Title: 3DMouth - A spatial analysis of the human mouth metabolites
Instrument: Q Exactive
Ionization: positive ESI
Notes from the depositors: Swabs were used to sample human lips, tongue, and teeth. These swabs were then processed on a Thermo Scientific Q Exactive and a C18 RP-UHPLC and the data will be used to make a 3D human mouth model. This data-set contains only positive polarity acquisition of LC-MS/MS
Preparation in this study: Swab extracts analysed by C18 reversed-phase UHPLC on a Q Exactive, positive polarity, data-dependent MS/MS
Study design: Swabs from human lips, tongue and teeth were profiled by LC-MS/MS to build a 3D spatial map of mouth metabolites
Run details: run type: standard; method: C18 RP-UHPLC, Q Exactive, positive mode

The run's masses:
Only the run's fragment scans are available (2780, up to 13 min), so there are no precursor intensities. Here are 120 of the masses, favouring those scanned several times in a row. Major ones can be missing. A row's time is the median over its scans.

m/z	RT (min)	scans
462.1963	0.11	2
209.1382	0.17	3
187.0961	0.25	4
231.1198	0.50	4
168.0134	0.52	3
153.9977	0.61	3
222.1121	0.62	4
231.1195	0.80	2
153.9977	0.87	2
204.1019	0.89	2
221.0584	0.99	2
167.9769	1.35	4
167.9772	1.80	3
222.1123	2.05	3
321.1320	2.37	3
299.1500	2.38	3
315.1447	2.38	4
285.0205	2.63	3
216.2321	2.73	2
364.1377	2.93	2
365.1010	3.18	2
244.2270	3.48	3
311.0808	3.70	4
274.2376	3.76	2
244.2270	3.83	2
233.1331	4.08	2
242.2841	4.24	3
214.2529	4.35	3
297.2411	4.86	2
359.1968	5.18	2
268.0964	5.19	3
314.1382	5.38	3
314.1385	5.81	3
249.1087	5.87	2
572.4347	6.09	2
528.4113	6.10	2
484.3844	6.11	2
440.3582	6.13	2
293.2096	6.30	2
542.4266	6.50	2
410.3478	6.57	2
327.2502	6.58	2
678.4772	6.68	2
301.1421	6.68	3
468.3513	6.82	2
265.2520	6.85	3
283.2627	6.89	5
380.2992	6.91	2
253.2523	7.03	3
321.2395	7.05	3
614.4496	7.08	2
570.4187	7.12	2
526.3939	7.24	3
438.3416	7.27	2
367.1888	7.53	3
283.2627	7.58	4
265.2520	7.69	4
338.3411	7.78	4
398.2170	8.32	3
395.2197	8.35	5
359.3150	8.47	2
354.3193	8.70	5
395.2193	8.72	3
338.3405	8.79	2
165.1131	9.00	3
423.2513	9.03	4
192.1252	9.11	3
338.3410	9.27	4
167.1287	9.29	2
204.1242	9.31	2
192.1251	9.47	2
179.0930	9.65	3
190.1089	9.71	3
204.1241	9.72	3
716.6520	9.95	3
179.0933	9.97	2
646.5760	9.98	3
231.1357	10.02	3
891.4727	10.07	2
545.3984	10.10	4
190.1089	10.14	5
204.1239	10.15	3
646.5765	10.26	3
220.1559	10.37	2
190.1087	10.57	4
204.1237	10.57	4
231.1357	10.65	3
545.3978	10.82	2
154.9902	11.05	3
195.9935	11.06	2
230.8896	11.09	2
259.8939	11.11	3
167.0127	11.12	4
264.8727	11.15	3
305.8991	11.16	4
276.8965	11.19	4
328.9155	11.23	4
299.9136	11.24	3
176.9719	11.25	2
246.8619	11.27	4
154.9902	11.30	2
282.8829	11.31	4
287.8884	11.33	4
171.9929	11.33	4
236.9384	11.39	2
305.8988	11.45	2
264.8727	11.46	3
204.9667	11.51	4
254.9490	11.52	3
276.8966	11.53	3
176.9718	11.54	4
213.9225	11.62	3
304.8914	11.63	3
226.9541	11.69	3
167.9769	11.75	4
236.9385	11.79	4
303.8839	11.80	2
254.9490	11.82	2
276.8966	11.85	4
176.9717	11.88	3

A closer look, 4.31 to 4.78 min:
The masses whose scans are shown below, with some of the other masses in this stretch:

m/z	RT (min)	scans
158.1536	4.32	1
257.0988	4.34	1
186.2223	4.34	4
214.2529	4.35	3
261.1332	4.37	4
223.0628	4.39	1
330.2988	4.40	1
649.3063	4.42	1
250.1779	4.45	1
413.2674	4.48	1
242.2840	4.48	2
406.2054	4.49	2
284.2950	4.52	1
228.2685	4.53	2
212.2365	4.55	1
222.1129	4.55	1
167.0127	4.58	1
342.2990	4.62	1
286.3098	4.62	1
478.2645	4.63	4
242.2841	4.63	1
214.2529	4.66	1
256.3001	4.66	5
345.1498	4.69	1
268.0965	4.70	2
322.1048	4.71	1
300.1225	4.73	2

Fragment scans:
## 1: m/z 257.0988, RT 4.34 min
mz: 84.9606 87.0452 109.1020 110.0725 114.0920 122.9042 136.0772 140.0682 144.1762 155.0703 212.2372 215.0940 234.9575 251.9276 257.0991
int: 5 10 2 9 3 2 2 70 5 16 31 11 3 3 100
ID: Composition C10H18NaO6+; not identified further. Another ion of the same compound would help confirm this.

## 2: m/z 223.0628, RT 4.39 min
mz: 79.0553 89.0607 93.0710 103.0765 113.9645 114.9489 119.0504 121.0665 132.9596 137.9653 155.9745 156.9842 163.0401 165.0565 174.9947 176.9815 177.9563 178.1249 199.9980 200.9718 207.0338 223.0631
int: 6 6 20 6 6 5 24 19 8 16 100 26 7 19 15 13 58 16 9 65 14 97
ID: Fragments with one fitting formula: 93.0710 C7H9+, 89.0607 C4H9O2+, 79.0553 C6H7+.

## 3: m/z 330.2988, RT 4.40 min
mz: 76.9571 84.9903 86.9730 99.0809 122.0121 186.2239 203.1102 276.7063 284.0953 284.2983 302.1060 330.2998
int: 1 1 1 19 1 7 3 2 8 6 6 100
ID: Composition C19H40NO3+; not identified further. A better scan would help confirm this.
Assigned peaks:
  99.0809 = C6H11O+
  186.2239 = C12H28N+
  284.2983 = C18H38NO+
  330.2998 = C19H40NO3+ precursor

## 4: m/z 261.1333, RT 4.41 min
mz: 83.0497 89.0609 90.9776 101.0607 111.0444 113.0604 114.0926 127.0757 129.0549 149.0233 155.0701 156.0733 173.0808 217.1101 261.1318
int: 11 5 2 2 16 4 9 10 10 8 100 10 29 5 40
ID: Reads as magnesium adduct ion (MgC12H19N3O2+).

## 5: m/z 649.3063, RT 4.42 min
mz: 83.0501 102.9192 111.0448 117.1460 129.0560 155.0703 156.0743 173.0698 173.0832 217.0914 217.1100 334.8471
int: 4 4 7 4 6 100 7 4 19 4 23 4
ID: Ion formula probably C30H49O15+.
Candidates for C30H48O15 [M+H]+, with the chance of each:
  O=C1CCCCC(=O)OCCOCCOC(=O)CCCCC(=O)OCCOCCOC(=O)CCCCC(=O)OCCOCCO1 (in silico): 0.22
  other: 0.78
Assigned peaks:
  83.0501 = C5H7O+
  111.0448 = C6H7O2+
  129.0560 = C6H9O3+
  173.0832 = C8H13O4+
  217.1100 = C10H17O5+

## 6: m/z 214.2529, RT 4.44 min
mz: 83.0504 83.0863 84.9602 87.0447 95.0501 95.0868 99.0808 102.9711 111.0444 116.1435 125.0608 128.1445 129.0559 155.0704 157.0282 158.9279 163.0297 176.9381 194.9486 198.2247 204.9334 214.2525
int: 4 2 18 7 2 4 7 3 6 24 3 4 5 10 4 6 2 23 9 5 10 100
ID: Ion formula probably C14H32N+. A better scan would help confirm this.

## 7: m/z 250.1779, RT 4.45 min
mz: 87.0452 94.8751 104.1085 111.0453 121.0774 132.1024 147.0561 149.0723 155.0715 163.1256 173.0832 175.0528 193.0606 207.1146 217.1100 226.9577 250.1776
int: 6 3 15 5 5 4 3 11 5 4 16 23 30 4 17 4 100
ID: Composition C13H25NNaO2+; not identified further. Another ion of the same compound would help confirm this.

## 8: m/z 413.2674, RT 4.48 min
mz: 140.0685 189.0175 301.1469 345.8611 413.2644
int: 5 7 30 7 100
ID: Ion formula probably C24H38NaO4+.

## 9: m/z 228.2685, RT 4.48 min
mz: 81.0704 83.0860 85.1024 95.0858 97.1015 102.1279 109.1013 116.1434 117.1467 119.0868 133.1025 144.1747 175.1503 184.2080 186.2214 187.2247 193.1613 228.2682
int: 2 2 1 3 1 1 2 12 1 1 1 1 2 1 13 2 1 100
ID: Composition C15H34N+; not identified further. A better scan would help confirm this.
Assigned peaks:
  83.0860 = C6H11+
  85.1024 = C6H13+
  97.1015 = C7H13+
  102.1279 = C6H16N+
  116.1434 = C7H18N+
  144.1747 = C9H22N+
  184.2080 = C12H26N+
  186.2214 = C12H28N+
  228.2682 = C15H34N+ precursor

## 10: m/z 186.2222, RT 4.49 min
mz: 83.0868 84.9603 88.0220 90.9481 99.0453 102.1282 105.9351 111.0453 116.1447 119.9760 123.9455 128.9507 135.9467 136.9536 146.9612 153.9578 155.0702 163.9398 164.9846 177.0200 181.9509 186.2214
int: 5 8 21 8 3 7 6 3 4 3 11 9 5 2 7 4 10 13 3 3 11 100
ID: Ion formula probably C12H28N+. Possibly formed in the source.

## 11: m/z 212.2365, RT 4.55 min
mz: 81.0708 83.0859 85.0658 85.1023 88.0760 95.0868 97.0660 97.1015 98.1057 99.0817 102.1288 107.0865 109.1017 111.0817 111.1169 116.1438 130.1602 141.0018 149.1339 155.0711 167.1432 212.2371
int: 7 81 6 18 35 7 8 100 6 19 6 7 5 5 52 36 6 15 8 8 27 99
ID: Fragments with one fitting formula: 130.1602 C8H20N+, 116.1438 C7H18N+, 111.1169 C8H15+, 102.1288 C6H16N+, 97.1015 C7H13+, 85.1023 C6H13+, 83.0859 C6H11+. Ranked ion formulas (unconfirmed): C14H30N+ 0.40.

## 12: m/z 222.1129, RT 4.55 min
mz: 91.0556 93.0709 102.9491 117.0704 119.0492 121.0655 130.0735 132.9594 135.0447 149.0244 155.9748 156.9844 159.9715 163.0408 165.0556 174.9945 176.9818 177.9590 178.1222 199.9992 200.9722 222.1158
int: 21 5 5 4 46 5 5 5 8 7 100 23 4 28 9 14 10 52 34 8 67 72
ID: Composition C12H16NO3+; not identified further. Some main peaks are unassigned, so the spectrum may be mixed.

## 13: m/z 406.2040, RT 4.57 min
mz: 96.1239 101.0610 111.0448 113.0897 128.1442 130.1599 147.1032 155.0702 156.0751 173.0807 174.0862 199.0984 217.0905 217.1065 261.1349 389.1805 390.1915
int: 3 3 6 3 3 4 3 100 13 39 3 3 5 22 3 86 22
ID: [M+NH4]+ of C18H28O9; a weak lead is 1,4,7,14,17-pentaoxacyclotricosane-8,13,18,23-tetrone, O=C1CCCCC(=O)OCCOC(=O)CCCCC(=O)OCCOCCO1 or something close to it. Likely class: Carboxylic acids and derivatives.
Candidates for C18H28O9 [M+NH4]+, with the chance of each:
  1,4,7,14,17-pentaoxacyclotricosane-8,13,18,23-tetrone, O=C1CCCCC(=O)OCCOC(=O)CCCCC(=O)OCCOCCO1: 0.38
  other: 0.62
Assigned peaks:
  111.0448 = C6H7O2+
  173.0807 = C8H13O4+
  217.1065 = C10H17O5+
  389.1805 = C18H29O9+

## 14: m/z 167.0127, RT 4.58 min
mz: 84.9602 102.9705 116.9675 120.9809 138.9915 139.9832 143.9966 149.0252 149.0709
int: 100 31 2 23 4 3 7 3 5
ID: Likely inorganic or metal-containing ion.

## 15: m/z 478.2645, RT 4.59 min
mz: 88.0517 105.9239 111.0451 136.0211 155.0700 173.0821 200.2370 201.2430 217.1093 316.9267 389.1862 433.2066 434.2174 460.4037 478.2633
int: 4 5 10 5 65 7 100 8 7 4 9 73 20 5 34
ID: Composition C22H40NO10+; not identified further. A better scan would help confirm this.
Assigned peaks:
  111.0451 = C6H7O2+
  173.0821 = C8H13O4+
  200.2370 = C13H30N+
  217.1093 = C10H17O5+
  433.2066 = C20H33O10+
  478.2633 = C22H40NO10+ precursor

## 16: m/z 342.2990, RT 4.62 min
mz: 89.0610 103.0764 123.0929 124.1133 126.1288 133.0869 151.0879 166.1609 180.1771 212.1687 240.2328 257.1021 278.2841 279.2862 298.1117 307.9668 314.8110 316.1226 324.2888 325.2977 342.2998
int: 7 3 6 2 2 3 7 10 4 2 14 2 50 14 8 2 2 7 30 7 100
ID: C20H40NO3+; most likely C20H39NO3 as [M+H]+. No structure assigned. A better scan would help confirm this.
Assigned peaks:
  103.0764 = C5H11O2+
  166.1609 = C11H20N+
  180.1771 = C12H22N+
  240.2328 = C15H30NO+
  278.2841 = C19H36N+
  324.2888 = C20H38NO2+
  342.2998 = C20H40NO3+ precursor

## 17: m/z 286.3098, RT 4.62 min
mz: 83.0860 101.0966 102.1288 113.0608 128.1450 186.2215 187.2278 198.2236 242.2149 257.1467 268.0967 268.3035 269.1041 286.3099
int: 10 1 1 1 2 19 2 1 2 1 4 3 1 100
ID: Ion formula probably C18H40NO+. A better scan would help confirm this.
Assigned peaks:
  83.0860 = C6H11+
  128.1450 = C8H18N+
  186.2215 = C12H28N+
  198.2236 = C13H28N+
  268.3035 = C18H38N+
  286.3099 = C18H40NO+ precursor

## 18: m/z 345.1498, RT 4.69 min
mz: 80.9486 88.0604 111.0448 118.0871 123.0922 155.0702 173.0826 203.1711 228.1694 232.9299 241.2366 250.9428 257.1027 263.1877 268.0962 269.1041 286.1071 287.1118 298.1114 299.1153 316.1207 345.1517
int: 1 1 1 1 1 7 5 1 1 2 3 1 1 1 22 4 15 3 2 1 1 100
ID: Ion formula probably C14H26NaO8+. Another ion of the same compound would help confirm this.

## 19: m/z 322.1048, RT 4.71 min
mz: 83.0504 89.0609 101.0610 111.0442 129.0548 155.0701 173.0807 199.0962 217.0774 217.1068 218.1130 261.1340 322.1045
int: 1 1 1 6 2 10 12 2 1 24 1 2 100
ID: C17H17NNaO4+; most likely C17H17NO4 as [M+Na]+. No structure assigned. Another ion of the same compound would help confirm this.
Assigned peaks:
  111.0442 = C6H7O2+
  129.0548 = C6H9O3+
  322.1045 = C17H17NNaO4+ precursor

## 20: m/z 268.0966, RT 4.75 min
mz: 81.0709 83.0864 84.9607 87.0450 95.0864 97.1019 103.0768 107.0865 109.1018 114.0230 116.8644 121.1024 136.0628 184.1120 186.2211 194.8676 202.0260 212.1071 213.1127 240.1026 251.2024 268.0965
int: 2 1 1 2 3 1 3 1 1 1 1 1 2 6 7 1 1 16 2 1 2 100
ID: Ion formula probably C16H14NO3+.
Candidates for C16H15NO4 [M+H-H2O]+, with the chance of each:
  Coumarin 343, O=C(O)c1cc2cc3c4c(c2oc1=O)CCCN4CCC3: 0.44
  other: 0.56
Assigned peaks:
  81.0709 = C6H9+
  87.0450 = C4H7O2+
  184.1120 = C13H14N+
  212.1071 = C14H14NO+
  240.1026 = C15H14NO2+
  268.0965 = C16H14NO3+ precursor

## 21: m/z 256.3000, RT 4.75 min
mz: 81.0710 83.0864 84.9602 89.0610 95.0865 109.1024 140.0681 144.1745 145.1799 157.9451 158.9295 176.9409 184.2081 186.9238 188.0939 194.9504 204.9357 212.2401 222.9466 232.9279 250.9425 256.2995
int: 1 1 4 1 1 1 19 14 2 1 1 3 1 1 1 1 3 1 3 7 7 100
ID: Composition C17H38N+; not identified further. A better scan would help confirm this.

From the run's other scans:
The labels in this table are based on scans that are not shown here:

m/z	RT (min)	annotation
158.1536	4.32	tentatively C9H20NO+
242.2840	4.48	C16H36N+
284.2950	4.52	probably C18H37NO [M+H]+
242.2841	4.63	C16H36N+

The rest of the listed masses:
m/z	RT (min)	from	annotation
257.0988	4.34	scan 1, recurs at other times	probably C10H18NaO6+ (perhaps background, or a peak's tail)
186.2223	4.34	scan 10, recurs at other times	tentatively C12H28N+ (perhaps background, or a peak's tail)
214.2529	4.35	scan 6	tentatively C14H32N+
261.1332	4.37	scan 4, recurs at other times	probably a magnesium adduct ion (perhaps background, or a peak's tail)
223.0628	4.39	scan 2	unknown
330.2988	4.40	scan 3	probably C19H40NO3+
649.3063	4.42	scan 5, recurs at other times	tentatively C30H49O15+ (perhaps background, or a peak's tail)
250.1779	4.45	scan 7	probably C13H25NNaO2+
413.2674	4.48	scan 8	tentatively C24H38NaO4+
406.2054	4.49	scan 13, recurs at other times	tentatively 1,4,7,14,17-pentaoxacyclotricosane-8,13,18,23-tetrone or an isomer, C18H28O9 [M+NH4]+, usually a lab contaminant (perhaps background, or a peak's tail)
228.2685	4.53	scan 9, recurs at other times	probably C15H34N+ (perhaps background, or a peak's tail)
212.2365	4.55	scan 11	unknown
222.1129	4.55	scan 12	probably C12H16NO3+ (the spectrum may be mixed)
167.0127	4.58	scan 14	probably an inorganic or metal-containing ion
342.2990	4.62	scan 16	probably C20H39NO3 [M+H]+
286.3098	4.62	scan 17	tentatively C18H40NO+
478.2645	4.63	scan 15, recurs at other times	probably C22H40NO10+ (perhaps background, or a peak's tail)
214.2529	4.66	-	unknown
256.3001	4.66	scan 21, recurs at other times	probably C17H38N+ (perhaps background, or a peak's tail)
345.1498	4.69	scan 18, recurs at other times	tentatively C14H26NaO8+ (perhaps background, or a peak's tail)
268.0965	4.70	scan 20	tentatively C16H14NO3+
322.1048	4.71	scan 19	probably C17H17NO4 [M+Na]+
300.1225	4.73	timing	probably [M+H]+ of the molecule that gives 322.1048 (C17H17NO4)

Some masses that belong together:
- At 4.71 min, 2 masses probably come from one molecule, C17H17NO4: 322.1048 [M+Na]+ and 300.1225 [M+H]+.